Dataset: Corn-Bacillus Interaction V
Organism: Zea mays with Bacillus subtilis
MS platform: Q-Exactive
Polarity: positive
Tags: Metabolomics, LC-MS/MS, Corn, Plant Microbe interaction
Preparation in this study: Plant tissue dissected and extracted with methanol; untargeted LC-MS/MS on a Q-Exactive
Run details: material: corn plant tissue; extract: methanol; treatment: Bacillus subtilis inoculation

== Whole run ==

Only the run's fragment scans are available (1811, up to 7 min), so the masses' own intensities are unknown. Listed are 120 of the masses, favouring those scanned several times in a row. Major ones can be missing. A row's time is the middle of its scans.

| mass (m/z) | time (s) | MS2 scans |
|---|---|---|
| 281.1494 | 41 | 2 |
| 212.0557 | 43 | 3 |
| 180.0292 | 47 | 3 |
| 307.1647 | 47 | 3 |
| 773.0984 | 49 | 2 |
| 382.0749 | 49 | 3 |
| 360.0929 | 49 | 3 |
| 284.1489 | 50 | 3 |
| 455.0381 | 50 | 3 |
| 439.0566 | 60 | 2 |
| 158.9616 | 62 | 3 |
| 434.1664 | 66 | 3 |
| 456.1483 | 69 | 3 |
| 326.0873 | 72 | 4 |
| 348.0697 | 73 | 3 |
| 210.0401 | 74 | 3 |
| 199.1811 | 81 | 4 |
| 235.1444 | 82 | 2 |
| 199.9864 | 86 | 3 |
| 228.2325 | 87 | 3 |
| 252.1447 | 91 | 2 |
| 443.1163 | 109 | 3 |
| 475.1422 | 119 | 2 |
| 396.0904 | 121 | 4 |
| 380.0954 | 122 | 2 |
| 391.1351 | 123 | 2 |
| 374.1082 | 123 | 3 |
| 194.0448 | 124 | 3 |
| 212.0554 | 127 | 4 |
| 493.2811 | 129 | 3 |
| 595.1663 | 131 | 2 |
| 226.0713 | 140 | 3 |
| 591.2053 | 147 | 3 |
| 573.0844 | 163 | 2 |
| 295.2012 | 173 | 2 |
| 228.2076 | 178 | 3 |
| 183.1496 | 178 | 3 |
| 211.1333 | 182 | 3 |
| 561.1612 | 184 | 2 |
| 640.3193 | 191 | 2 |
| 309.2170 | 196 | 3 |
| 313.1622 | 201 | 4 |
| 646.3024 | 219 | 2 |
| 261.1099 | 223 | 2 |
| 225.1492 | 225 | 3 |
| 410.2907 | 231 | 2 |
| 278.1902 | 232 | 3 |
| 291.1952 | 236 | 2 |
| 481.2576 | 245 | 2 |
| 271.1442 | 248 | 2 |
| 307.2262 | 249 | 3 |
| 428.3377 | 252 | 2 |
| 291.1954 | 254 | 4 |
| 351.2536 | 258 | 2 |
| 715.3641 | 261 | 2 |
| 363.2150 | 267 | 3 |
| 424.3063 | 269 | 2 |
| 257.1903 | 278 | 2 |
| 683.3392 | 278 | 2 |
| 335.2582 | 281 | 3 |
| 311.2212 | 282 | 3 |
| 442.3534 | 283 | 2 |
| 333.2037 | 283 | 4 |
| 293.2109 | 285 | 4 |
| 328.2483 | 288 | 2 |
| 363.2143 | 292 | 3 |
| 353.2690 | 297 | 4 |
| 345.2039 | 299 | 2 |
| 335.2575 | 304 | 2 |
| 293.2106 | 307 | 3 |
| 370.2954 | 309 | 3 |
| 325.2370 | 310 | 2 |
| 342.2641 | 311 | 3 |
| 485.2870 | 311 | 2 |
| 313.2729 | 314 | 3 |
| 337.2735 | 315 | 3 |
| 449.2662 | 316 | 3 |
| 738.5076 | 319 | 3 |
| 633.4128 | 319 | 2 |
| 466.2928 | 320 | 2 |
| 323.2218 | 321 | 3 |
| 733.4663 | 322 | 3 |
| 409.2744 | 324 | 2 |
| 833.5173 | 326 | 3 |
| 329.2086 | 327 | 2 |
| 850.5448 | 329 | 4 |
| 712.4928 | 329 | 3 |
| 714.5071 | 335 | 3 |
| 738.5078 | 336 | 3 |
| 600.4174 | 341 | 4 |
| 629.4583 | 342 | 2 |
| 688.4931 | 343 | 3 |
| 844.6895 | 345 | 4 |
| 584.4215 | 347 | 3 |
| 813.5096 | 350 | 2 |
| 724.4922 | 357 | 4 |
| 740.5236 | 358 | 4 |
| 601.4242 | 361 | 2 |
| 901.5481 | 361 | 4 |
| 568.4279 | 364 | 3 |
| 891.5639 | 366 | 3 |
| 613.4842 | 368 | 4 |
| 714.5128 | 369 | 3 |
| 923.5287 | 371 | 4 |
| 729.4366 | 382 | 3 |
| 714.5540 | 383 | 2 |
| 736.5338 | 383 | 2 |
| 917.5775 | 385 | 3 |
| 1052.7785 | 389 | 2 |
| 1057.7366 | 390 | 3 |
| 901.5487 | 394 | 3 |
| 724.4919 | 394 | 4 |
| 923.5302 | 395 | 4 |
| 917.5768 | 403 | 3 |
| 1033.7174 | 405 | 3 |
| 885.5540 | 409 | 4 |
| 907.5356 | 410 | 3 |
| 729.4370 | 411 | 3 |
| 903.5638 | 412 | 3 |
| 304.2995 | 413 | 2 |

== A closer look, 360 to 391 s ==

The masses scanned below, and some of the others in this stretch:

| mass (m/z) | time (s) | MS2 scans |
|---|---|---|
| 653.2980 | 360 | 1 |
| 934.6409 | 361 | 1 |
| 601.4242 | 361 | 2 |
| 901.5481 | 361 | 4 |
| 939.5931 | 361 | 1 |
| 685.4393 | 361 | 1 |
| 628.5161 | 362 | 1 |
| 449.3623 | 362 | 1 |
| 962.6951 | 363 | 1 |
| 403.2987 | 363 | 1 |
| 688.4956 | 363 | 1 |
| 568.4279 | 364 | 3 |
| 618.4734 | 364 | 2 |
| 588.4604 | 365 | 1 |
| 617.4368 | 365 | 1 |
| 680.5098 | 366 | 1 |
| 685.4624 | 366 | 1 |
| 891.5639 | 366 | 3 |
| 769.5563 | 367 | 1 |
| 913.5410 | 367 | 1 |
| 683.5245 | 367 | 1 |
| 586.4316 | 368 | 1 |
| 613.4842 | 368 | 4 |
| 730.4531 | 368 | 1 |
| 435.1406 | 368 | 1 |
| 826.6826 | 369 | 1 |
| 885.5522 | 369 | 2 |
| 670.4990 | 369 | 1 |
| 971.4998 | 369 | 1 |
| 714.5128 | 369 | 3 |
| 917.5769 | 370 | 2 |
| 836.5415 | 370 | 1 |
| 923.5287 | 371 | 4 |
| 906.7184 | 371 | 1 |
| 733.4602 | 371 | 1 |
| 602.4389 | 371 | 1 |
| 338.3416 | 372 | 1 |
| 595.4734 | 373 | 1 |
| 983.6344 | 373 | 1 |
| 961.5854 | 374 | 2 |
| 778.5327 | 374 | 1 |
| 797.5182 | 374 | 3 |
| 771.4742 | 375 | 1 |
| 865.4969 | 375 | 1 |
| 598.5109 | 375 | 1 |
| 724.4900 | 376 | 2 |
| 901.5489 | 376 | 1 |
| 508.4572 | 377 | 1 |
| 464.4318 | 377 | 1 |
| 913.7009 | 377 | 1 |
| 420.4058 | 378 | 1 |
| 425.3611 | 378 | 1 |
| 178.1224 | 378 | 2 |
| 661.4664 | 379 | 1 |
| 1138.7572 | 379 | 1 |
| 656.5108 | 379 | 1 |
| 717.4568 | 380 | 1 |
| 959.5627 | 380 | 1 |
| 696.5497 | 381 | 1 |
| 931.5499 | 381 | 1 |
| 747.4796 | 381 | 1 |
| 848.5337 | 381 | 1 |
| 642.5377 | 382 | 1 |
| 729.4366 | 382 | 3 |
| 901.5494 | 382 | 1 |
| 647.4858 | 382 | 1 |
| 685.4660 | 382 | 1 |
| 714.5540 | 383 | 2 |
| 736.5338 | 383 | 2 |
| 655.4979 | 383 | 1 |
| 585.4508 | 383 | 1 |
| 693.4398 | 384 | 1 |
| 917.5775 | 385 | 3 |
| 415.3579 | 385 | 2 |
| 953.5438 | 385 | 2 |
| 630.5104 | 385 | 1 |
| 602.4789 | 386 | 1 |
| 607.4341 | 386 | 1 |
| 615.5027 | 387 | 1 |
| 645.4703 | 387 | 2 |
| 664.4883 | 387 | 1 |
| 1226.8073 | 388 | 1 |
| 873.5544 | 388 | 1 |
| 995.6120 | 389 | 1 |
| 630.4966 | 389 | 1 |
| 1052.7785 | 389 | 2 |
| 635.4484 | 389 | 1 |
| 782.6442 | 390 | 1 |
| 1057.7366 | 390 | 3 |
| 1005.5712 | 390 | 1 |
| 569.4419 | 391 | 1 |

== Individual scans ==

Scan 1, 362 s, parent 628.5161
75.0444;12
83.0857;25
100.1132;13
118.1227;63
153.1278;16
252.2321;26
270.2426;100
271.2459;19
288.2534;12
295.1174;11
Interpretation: Likely formula C36H69NO7 ([M+H]+, ion C36H70NO7+). (p = 0.95).
Annotated peaks: m/z 288.2534 C16H34NO3+; m/z 270.2426 C16H32NO2+; m/z 252.2321 C16H30NO+; m/z 153.1278 C10H17O+; m/z 118.1227 C6H16NO+; m/z 83.0857 C6H11+; m/z 75.0444 C3H7O2+
Candidates for C36H69NO7 [M+H]+, with the chance of each: 16% CCCCCCCC(O)CC(=O)OC(CCCCCCC)CC(=O)OC(CCCCCCC)CC(=O)NC(CO)CC(C)C (in silico); 84% other

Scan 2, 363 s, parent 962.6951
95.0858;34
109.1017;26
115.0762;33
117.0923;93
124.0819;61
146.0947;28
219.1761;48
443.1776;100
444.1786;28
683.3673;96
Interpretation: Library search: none. No formula scored well. Fragments with one fitting formula: 115.0762 C6H11O2+, 109.1017 C8H13+, 95.0858 C7H11+.

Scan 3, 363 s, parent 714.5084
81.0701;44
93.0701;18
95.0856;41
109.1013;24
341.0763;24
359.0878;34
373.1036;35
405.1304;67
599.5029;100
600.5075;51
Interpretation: Best ion formula, uncertain: C39H73NO8P+. (p = 0.65).
Annotated peaks: m/z 373.1036 C16H22O8P+; m/z 359.0878 C15H20O8P+; m/z 109.1013 C8H13+; m/z 95.0856 C7H11+; m/z 93.0701 C7H9+; m/z 81.0701 C6H9+

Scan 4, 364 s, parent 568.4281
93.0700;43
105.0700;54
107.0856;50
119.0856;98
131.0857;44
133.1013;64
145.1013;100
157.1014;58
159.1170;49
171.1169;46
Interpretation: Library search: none. Candidate ion formulas, none certain: C36H59NO2P+ 0.12. Fragments with one fitting formula: 171.1169 C13H15+, 159.1170 C12H15+, 157.1014 C12H13+, 145.1013 C11H13+, 133.1013 C10H13+, 131.0857 C10H11+, 119.0856 C9H11+, 107.0856 C8H11+, 105.0700 C8H9+, 93.0700 C7H9+.

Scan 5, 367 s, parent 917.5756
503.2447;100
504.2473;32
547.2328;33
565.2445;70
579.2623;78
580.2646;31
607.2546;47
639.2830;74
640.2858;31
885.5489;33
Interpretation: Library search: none. No formula scored well. Losses from the precursor: CH4O to 885.5489.

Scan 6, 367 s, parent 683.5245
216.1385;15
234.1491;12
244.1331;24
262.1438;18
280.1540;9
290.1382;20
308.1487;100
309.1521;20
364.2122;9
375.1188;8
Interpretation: Best ion formula, uncertain: C38H71N2O8+. (p = 0.58).
Annotated peaks: m/z 364.2122 C20H30NO5+; m/z 308.1487 C16H22NO5+; m/z 290.1382 C16H20NO4+; m/z 280.1540 C15H22NO4+; m/z 262.1438 C15H20NO3+; m/z 244.1331 C15H18NO2+; m/z 234.1491 C14H20NO2+; m/z 216.1385 C14H18NO+

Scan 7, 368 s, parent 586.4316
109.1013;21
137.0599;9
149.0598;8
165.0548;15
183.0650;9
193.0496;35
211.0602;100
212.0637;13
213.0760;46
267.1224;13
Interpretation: Likely formula C32H56O8 ([M+NH4]+, ion C32H60NO8+). (p = 0.85).
Annotated peaks: m/z 267.1224 C14H19O5+; m/z 213.0760 C10H13O5+; m/z 211.0602 C10H11O5+; m/z 193.0496 C10H9O4+; m/z 183.0650 C9H11O4+; m/z 165.0548 C9H9O3+; m/z 149.0598 C9H9O2+; m/z 137.0599 C8H9O2+; m/z 109.1013 C8H13+

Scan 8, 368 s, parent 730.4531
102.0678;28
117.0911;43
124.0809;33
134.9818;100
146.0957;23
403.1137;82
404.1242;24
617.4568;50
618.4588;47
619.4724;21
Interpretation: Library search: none. No formula scored well. Fragments with one fitting formula: 146.0957 C10H12N+, 117.0911 C6H13O2+.

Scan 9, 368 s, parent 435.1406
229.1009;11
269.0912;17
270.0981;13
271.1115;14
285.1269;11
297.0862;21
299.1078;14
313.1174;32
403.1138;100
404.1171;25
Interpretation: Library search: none. Candidate ion formulas, none certain: C21H27N2O4S2+ 0.13. Losses from the precursor: CH4O to 403.1138.

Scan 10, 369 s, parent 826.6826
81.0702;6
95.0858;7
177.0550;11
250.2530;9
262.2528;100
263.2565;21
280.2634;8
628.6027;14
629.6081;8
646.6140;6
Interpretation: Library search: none. No formula scored well. Fragments with one fitting formula: 95.0858 C7H11+, 81.0702 C6H9+.

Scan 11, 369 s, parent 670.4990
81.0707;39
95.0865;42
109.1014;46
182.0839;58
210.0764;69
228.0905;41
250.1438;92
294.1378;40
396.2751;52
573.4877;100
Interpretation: Best ion formula, uncertain: C39H69NNaO6+. This ion alone may not settle the call. (p = 0.75).
Annotated peaks: m/z 396.2751 C22H38NO5+; m/z 250.1438 C14H20NO3+; m/z 210.0764 C10H12NO4+; m/z 109.1014 C8H13+; m/z 95.0865 C7H11+; m/z 81.0707 C6H9+

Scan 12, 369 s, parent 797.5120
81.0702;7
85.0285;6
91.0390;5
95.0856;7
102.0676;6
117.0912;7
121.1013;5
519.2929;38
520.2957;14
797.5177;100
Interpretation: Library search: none. No formula scored well. Fragments with one fitting formula: 121.1013 C9H13+, 117.0912 C6H13O2+, 95.0856 C7H11+, 91.0390 C3H7O3+, 85.0285 C4H5O2+, 81.0702 C6H9+.

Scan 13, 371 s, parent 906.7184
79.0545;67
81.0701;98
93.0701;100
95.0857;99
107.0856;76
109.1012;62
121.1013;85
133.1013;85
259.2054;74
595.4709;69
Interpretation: Precursor ion composition C57H96NO7+; no structure assigned.
Annotated peaks: m/z 595.4709 C39H63O4+; m/z 259.2054 C18H27O+; m/z 133.1013 C10H13+; m/z 121.1013 C9H13+; m/z 109.1012 C8H13+; m/z 107.0856 C8H11+; m/z 95.0857 C7H11+; m/z 93.0701 C7H9+; m/z 81.0701 C6H9+; m/z 79.0545 C6H7+

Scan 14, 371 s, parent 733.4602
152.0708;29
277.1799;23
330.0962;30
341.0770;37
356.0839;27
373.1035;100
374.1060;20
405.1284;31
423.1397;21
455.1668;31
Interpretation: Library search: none. No formula scored well. Fragments with one fitting formula: 152.0708 C8H10NO2+.

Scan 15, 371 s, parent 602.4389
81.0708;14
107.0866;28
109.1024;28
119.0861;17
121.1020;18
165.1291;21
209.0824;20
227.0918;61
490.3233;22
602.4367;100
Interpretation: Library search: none. No formula scored well. Fragments with one fitting formula: 121.1020 C9H13+, 119.0861 C9H11+.

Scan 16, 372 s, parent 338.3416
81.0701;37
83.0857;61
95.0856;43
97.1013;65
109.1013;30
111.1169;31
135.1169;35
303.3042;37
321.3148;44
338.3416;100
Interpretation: Likely formula C22H43NO ([M+H]+, ion C22H44NO+). (p = 0.98).
Annotated peaks: m/z 338.3416 C22H44NO+ precursor; m/z 321.3148 C22H41O+ (NH3 lost); m/z 303.3042 C22H39+ (H2O + NH3 lost); m/z 135.1169 C10H15+; m/z 111.1169 C8H15+; m/z 109.1013 C8H13+; m/z 97.1013 C7H13+; m/z 95.0856 C7H11+; m/z 83.0857 C6H11+; m/z 81.0701 C6H9+

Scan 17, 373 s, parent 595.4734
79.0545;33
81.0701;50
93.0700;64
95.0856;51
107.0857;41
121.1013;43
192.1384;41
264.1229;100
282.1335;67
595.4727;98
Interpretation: Best ion formula, uncertain: C39H63O4+. This ion alone may not settle the call. (p = 0.85).
Annotated peaks: m/z 595.4727 C39H63O4+ precursor; m/z 121.1013 C9H13+; m/z 107.0857 C8H11+; m/z 95.0856 C7H11+; m/z 93.0700 C7H9+; m/z 81.0701 C6H9+; m/z 79.0545 C6H7+

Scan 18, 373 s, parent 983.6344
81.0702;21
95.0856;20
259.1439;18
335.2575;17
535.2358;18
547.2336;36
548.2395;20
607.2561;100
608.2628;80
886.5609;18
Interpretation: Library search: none. No formula scored well. Fragments with one fitting formula: 95.0856 C7H11+, 81.0702 C6H9+.

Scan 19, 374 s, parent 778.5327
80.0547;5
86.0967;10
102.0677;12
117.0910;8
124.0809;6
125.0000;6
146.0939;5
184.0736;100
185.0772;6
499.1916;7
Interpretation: Best ion formula, uncertain: C42H78NNaO8P+. This ion alone may not settle the call. (p = 0.80).
Annotated peaks: m/z 146.0939 C8H13NNa+; m/z 117.0910 C6H13O2+; m/z 86.0967 C5H12N+

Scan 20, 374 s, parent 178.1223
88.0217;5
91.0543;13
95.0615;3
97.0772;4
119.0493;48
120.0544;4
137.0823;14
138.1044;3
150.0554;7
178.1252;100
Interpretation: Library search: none. Candidate ion formulas, none certain: C11H16NO+ 0.36. Losses from the precursor: C3H9N to 119.0493. Fragments with one fitting formula: 137.0823 C6H9N4+, 91.0543 C7H7+. Often a marker: 91.0543 (benzyl or tropylium); isomers are possible.

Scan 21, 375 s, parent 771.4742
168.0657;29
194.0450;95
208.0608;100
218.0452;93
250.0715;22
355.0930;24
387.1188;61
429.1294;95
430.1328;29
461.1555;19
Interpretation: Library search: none. No formula scored well. Fragments with one fitting formula: 168.0657 C8H10NO3+.

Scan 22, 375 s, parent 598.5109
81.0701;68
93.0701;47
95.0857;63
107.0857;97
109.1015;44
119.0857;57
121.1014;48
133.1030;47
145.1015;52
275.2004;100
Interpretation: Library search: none. No formula scored well. Fragments with one fitting formula: 145.1015 C11H13+, 121.1014 C9H13+, 119.0857 C9H11+, 109.1015 C8H13+, 107.0857 C8H11+, 95.0857 C7H11+, 93.0701 C7H9+, 81.0701 C6H9+.

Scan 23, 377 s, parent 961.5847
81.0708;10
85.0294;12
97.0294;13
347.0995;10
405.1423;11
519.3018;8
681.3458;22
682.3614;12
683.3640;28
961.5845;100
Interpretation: Best ion formula, uncertain: C48H85N2O17+. This scan alone may not settle the call. (p = 0.69).
Annotated peaks: m/z 961.5845 C48H85N2O17+ precursor; m/z 683.3640 C35H55O13+; m/z 682.3614 C31H56NO15+; m/z 681.3458 C30H53N2O15+; m/z 405.1423 C20H23NO8+•; m/z 347.0995 C17H17NO7+•; m/z 97.0294 C5H5O2+; m/z 85.0294 C4H5O2+; m/z 81.0708 C6H9+

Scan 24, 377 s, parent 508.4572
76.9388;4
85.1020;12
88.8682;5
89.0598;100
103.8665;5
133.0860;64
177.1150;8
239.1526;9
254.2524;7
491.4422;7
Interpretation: [M+NH4]+ of C28H58O6; a weak lead is 2-[2-[2-[2-(2-octadecoxyethoxy)ethoxy]ethoxy]ethoxy]ethanol, CCCCCCCCCCCCCCCCCCOCCOCCOCCOCCOCCO or something close to it. (p = 0.57). Class: Organooxygen compounds.
Annotated peaks: m/z 85.1020 C6H13+

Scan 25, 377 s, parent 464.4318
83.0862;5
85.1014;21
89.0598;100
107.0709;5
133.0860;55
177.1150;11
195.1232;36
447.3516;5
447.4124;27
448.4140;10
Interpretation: [M+NH4]+ of C26H54O5; a weak lead is 2-[2-[2-(2-octadecoxyethoxy)ethoxy]ethoxy]ethanol, CCCCCCCCCCCCCCCCCCOCCOCCOCCOCCO or something close to it. (p = 0.69).
Annotated peaks: m/z 195.1232 C8H19O5+; m/z 107.0709 C4H11O3+; m/z 85.1014 C6H13+; m/z 83.0862 C6H11+

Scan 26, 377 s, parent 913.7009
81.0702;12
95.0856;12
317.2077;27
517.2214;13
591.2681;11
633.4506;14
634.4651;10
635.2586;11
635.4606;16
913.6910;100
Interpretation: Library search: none. No formula scored well. Fragments with one fitting formula: 95.0856 C7H11+, 81.0702 C6H9+.

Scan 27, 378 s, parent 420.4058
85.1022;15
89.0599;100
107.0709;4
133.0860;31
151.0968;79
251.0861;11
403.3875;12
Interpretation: [M+NH4]+ of C24H50O4; a weak lead is 2-[2-(2-octadecoxyethoxy)ethoxy]ethanol, CCCCCCCCCCCCCCCCCCOCCOCCOCCO or something close to it. (p = 0.64). Class: Organooxygen compounds.
Annotated peaks: m/z 151.0968 C6H15O4+; m/z 107.0709 C4H11O3+; m/z 85.1022 C6H13+

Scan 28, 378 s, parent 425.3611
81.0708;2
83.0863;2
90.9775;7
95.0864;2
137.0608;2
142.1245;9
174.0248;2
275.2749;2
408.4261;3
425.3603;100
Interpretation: Elutes with scan 27, and the two masses fit one molecule, C24H50O4, as [M+NH4]+ there and [M+Na]+ here. So this ion is probably C24H50NaO4+.

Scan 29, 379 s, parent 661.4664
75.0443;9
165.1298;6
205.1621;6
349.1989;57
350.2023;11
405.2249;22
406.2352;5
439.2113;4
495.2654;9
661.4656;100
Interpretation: Best ion formula, uncertain: C37H66NaO8+. (p = 0.68).
Annotated peaks: m/z 661.4656 C37H66NaO8+ precursor; m/z 405.2249 C21H34NaO6+; m/z 349.1989 C18H30NaO5+; m/z 75.0443 C3H7O2+
Candidates for C37H66O8 [M+Na]+, with the chance of each: 23% CCCCCCCCCCCCCCCC(=O)OCC(O)COC(=O)CC=CCC1C(O)CC(O)C1C=CC(O)CCCCC; 13% CCCCCC(O)C=CC1C(O)CC(O)C1CC=CCC(=O)OCC(O)COC(=O)CCCCCCCCCCCCC(C)C; 64% other

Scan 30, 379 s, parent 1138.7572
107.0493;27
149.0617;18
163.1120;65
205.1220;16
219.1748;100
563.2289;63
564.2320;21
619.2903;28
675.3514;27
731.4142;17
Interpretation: Best ion formula, uncertain: C69H104NO12+. (p = 0.55).
Annotated peaks: m/z 731.4142 C44H59O9+; m/z 675.3514 C40H51O9+; m/z 219.1748 C15H23O+; m/z 205.1220 C13H17O2+; m/z 163.1120 C11H15O+; m/z 107.0493 C7H7O+
Candidates for C69H100O12 [M+NH4]+, with the chance of each: 11% CC(C)(C)c1cc(CCC(=O)OC(OC(=O)CCc2cc(C(C)(C)C)c(O)c(C(C)(C)C)c2)(OC(=O)CCc2cc(C(C)(C)C)c(O)c(C(C)(C)C)c2)OC(=O)CCc2cc(C(C)(C)C)c(O)c(C(C)(C)C)c2)cc(C(C)(C)C)c1O; 9% CC(C)(C)c1cc(CCC(=O)OCC(COC(=O)CCc2cc(C(C)(C)C)c(O)c(C(C)(C)C)c2)(COC(=O)CCc2cc(C(C)(C)C)c(O)c(C(C)(C)C)c2)COC(=O)CCc2cc(C(C)(C)C)c(O)c(C(C)(C)C)c2)ccc1O; 80% other

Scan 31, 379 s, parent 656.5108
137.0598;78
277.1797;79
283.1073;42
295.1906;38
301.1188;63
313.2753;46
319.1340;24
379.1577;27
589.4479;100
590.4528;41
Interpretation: Likely formula C37H66O8 ([M+NH4]+, ion C37H70NO8+). (p = 0.77).
Annotated peaks: m/z 589.4479 C36H61O6+; m/z 313.2753 C19H37O3+; m/z 295.1906 C17H27O4+; m/z 277.1797 C17H25O3+; m/z 137.0598 C8H9O2+

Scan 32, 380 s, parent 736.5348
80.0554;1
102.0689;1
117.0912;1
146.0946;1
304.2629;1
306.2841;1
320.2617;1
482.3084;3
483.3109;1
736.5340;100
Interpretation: Ion formula C40H75NNaO9+; adduct and structure open. This scan alone may not settle the call.

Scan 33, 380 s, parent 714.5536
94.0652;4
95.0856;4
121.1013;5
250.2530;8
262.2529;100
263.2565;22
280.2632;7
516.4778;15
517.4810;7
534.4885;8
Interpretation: A weak lead: HexCer 34:2;O3, C40H75NO9, [M+H]+. (p = 0.52).
Annotated peaks: m/z 534.4885 C34H64NO3+ (C6H12O6 lost); m/z 516.4778 C34H62NO2+ (C6H14O7 lost); m/z 280.2632 C18H34NO+; m/z 262.2529 C18H32N+; m/z 250.2530 C17H32N+; m/z 121.1013 C9H13+; m/z 95.0856 C7H11+; m/z 94.0652 C6H8N+

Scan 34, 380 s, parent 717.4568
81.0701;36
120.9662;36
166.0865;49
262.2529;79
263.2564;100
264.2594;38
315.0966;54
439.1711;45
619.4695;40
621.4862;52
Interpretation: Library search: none. No formula scored well. Fragments with one fitting formula: 81.0701 C6H9+.

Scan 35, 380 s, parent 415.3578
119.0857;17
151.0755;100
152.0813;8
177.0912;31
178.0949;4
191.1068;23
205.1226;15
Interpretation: Best ion formula, uncertain: C28H47O2+. (p = 0.87).
Annotated peaks: m/z 205.1226 C13H17O2+; m/z 191.1068 C12H15O2+; m/z 177.0912 C11H13O2+; m/z 151.0755 C9H11O2+; m/z 119.0857 C9H11+
Candidates for C28H46O2 [M+H]+, with the chance of each: 28% CC(C)=CCCC(C)CCCC(C)CCCC1(C)CCc2cc(O)c(C)c(C)c2O1; 13% CC(C)=CCCC(C)CCCC(C)CCCC1(C)CCc2c(C)c(O)cc(C)c2O1; 59% other

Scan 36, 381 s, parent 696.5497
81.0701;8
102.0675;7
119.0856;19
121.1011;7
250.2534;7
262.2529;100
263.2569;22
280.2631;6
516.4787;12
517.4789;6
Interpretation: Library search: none. No formula scored well. Fragments with one fitting formula: 121.1011 C9H13+, 119.0856 C9H11+, 81.0701 C6H9+.

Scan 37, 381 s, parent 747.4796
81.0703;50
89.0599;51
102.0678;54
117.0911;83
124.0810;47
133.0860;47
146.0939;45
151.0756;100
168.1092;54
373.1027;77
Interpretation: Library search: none. No formula scored well. Fragments with one fitting formula: 133.0860 C6H13O3+, 117.0911 C6H13O2+, 89.0599 C4H9O2+, 81.0703 C6H9+. Often a marker: 133.0860 (polyethylene glycol unit), 89.0599 (polyethylene glycol unit); isomers are possible.

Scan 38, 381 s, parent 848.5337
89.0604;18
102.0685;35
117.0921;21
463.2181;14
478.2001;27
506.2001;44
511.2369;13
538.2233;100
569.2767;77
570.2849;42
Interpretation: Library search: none. No formula scored well. Fragments with one fitting formula: 89.0604 C4H9O2+. Often a marker: 89.0604 (polyethylene glycol unit); isomers are possible.

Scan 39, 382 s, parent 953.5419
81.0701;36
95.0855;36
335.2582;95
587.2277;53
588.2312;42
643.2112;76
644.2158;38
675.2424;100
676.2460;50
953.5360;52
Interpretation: Best ion formula, uncertain: C56H74N4NaO8+. This ion alone may not settle the call. (p = 0.58).
Annotated peaks: m/z 953.5360 C56H74N4NaO8+ precursor; m/z 644.2158 C36H33N2NaO8+•; m/z 588.2312 C30H35N3NaO8+; m/z 335.2582 C21H35O3+; m/z 95.0855 C7H11+; m/z 81.0701 C6H9+

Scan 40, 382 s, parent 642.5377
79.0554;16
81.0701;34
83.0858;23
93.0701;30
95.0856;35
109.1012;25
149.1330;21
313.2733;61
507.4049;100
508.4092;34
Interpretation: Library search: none. No formula scored well. Fragments with one fitting formula: 149.1330 C11H17+, 109.1012 C8H13+, 95.0856 C7H11+, 93.0701 C7H9+, 83.0858 C6H11+, 81.0701 C6H9+.

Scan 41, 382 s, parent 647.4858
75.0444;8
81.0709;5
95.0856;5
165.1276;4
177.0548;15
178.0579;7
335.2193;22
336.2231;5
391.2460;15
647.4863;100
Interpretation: Likely formula C37H68O7 ([M+Na]+, ion C37H68NaO7+). (p = 0.74).
Annotated peaks: m/z 647.4863 C37H68NaO7+ precursor; m/z 391.2460 C21H36NaO5+; m/z 335.2193 C18H32NaO4+; m/z 177.0548 C10H9O3+; m/z 165.1276 C11H17O+; m/z 95.0856 C7H11+; m/z 81.0709 C6H9+; m/z 75.0444 C3H7O2+

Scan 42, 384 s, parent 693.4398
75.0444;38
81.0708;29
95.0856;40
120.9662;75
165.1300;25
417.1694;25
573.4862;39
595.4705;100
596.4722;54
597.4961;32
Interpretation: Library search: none. No formula scored well. Fragments with one fitting formula: 95.0856 C7H11+, 75.0444 C3H7O2+.

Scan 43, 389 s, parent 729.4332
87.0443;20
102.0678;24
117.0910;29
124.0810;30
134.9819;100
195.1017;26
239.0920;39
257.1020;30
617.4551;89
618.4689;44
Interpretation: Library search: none. No formula scored well. Fragments with one fitting formula: 117.0910 C6H13O2+, 87.0443 C4H7O2+.

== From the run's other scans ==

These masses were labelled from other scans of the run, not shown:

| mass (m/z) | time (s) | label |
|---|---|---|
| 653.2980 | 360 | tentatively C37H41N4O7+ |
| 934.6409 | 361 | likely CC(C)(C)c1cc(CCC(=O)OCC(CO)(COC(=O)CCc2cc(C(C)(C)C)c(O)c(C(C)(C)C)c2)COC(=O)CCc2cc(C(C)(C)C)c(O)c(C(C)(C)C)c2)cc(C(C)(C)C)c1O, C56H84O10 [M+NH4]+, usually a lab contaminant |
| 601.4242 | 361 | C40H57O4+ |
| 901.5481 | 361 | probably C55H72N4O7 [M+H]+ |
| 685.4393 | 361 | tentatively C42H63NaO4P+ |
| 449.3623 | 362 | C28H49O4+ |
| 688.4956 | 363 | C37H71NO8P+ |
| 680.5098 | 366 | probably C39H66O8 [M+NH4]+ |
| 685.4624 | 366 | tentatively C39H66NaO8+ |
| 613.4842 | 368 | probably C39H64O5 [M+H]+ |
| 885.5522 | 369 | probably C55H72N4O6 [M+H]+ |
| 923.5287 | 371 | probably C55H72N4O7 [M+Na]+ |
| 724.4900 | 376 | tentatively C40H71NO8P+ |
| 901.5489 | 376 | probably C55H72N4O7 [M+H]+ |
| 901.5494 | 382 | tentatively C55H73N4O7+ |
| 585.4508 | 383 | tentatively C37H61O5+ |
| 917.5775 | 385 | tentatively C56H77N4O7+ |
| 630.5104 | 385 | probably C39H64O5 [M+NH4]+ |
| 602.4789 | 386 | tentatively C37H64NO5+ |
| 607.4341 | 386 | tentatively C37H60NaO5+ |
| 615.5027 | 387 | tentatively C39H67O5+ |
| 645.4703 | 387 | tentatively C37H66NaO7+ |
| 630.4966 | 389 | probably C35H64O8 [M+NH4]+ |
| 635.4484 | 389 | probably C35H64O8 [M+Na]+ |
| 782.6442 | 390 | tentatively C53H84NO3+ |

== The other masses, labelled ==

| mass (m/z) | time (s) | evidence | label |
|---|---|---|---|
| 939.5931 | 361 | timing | probably [M+Na]+ of the molecule that gives 934.6409 (C56H84O10), usually a lab contaminant |
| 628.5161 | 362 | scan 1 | probably C36H69NO7 [M+H]+ |
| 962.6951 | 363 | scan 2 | not assigned |
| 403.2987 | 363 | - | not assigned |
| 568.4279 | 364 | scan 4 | not assigned |
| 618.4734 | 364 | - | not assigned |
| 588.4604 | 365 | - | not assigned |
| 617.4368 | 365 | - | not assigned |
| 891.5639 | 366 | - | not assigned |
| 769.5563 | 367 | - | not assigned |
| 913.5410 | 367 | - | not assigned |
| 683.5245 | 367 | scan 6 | tentatively C38H71N2O8+ |
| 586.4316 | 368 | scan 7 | probably C32H56O8 [M+NH4]+ |
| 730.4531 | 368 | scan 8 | not assigned |
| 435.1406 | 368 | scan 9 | not assigned |
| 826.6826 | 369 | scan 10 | not assigned |
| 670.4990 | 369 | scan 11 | tentatively C39H69NNaO6+ |
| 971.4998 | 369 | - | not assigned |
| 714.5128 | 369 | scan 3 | tentatively C39H73NO8P+ |
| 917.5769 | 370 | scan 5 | not assigned |
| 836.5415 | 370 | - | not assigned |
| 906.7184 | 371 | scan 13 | C57H96NO7+ |
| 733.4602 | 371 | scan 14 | not assigned |
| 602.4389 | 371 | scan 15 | not assigned |
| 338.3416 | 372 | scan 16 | probably C22H43NO [M+H]+ |
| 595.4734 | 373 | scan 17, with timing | probably [M+H-H2O]+ of the molecule that gives 613.4842 (C39H64O5) |
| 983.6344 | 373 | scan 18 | not assigned |
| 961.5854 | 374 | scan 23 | tentatively C48H85N2O17+ |
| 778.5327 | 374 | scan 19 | tentatively C42H78NNaO8P+ |
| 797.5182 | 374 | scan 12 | not assigned |
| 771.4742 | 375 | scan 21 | not assigned |
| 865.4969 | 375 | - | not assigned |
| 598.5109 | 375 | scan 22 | not assigned |
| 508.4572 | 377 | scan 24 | tentatively 2-[2-[2-[2-(2-octadecoxyethoxy)ethoxy]ethoxy]ethoxy]ethanol or an isomer, C28H58O6 [M+NH4]+, usually a lab contaminant |
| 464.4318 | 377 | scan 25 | tentatively 2-[2-[2-(2-octadecoxyethoxy)ethoxy]ethoxy]ethanol or an isomer, C26H54O5 [M+NH4]+, usually a lab contaminant |
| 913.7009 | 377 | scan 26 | not assigned |
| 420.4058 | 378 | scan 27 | tentatively 2-[2-(2-octadecoxyethoxy)ethoxy]ethanol or an isomer, C24H50O4 [M+NH4]+, usually a lab contaminant |
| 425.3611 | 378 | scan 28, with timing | probably [M+Na]+ of the molecule that gives 420.4058 (tentatively 2-[2-(2-octadecoxyethoxy)ethoxy]ethanol or an isomer), usually a lab contaminant |
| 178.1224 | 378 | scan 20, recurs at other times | not assigned (perhaps background, or a peak's tail) |
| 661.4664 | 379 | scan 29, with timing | probably [M+Na]+ of the molecule that gives 656.5108 (C37H66O8) |
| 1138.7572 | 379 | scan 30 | tentatively C69H104NO12+ |
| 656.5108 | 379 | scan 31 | probably C37H66O8 [M+NH4]+ |
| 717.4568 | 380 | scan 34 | not assigned |
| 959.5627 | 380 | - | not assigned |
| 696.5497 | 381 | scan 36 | not assigned |
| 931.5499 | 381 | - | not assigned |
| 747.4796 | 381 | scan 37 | not assigned |
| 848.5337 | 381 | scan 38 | not assigned |
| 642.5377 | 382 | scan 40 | not assigned |
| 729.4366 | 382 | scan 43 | not assigned |
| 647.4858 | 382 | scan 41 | probably C37H68O7 [M+Na]+ |
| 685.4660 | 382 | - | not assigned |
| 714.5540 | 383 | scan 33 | tentatively HexCer 34:2;O3, C40H75NO9 [M+H]+ |
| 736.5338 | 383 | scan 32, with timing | probably [M+Na]+ of the molecule that gives 714.5540 (tentatively HexCer 34:2;O3) |
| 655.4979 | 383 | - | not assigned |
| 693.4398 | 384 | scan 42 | not assigned |
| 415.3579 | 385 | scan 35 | tentatively C28H47O2+ |
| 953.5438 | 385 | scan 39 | tentatively C56H74N4NaO8+ |
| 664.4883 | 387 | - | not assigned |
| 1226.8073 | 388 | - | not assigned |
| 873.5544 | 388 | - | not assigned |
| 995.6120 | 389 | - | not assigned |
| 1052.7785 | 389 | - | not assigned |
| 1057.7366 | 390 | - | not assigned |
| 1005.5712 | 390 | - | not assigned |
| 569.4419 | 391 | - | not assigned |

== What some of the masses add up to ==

- At 361 s, 2 masses probably come from one molecule, likely CC(C)(C)c1cc(CCC(=O)OCC(CO)(COC(=O)CCc2cc(C(C)(C)C)c(O)c(C(C)(C)C)c2)COC(=O)CCc2cc(C(C)(C)C)c(O)c(C(C)(C)C)c2)cc(C(C)(C)C)c1O (C56H84O10), usually a lab contaminant: 934.6409 [M+NH4]+ and 939.5931 [M+Na]+.
- At 368 s, 2 masses probably come from one molecule, C39H64O5: 613.4842 [M+H]+ and 595.4734 [M+H-H2O]+.
- At 378 s, 2 masses probably come from one molecule, tentatively 2-[2-(2-octadecoxyethoxy)ethoxy]ethanol or an isomer (C24H50O4), usually a lab contaminant: 420.4058 [M+NH4]+ and 425.3611 [M+Na]+.
- At 379 s, 2 masses probably come from one molecule, C37H66O8: 656.5108 [M+NH4]+ and 661.4664 [M+Na]+.
- At 383 s, 2 masses probably come from one molecule, tentatively HexCer 34:2;O3 (C40H75NO9): 714.5540 [M+H]+ and 736.5338 [M+Na]+.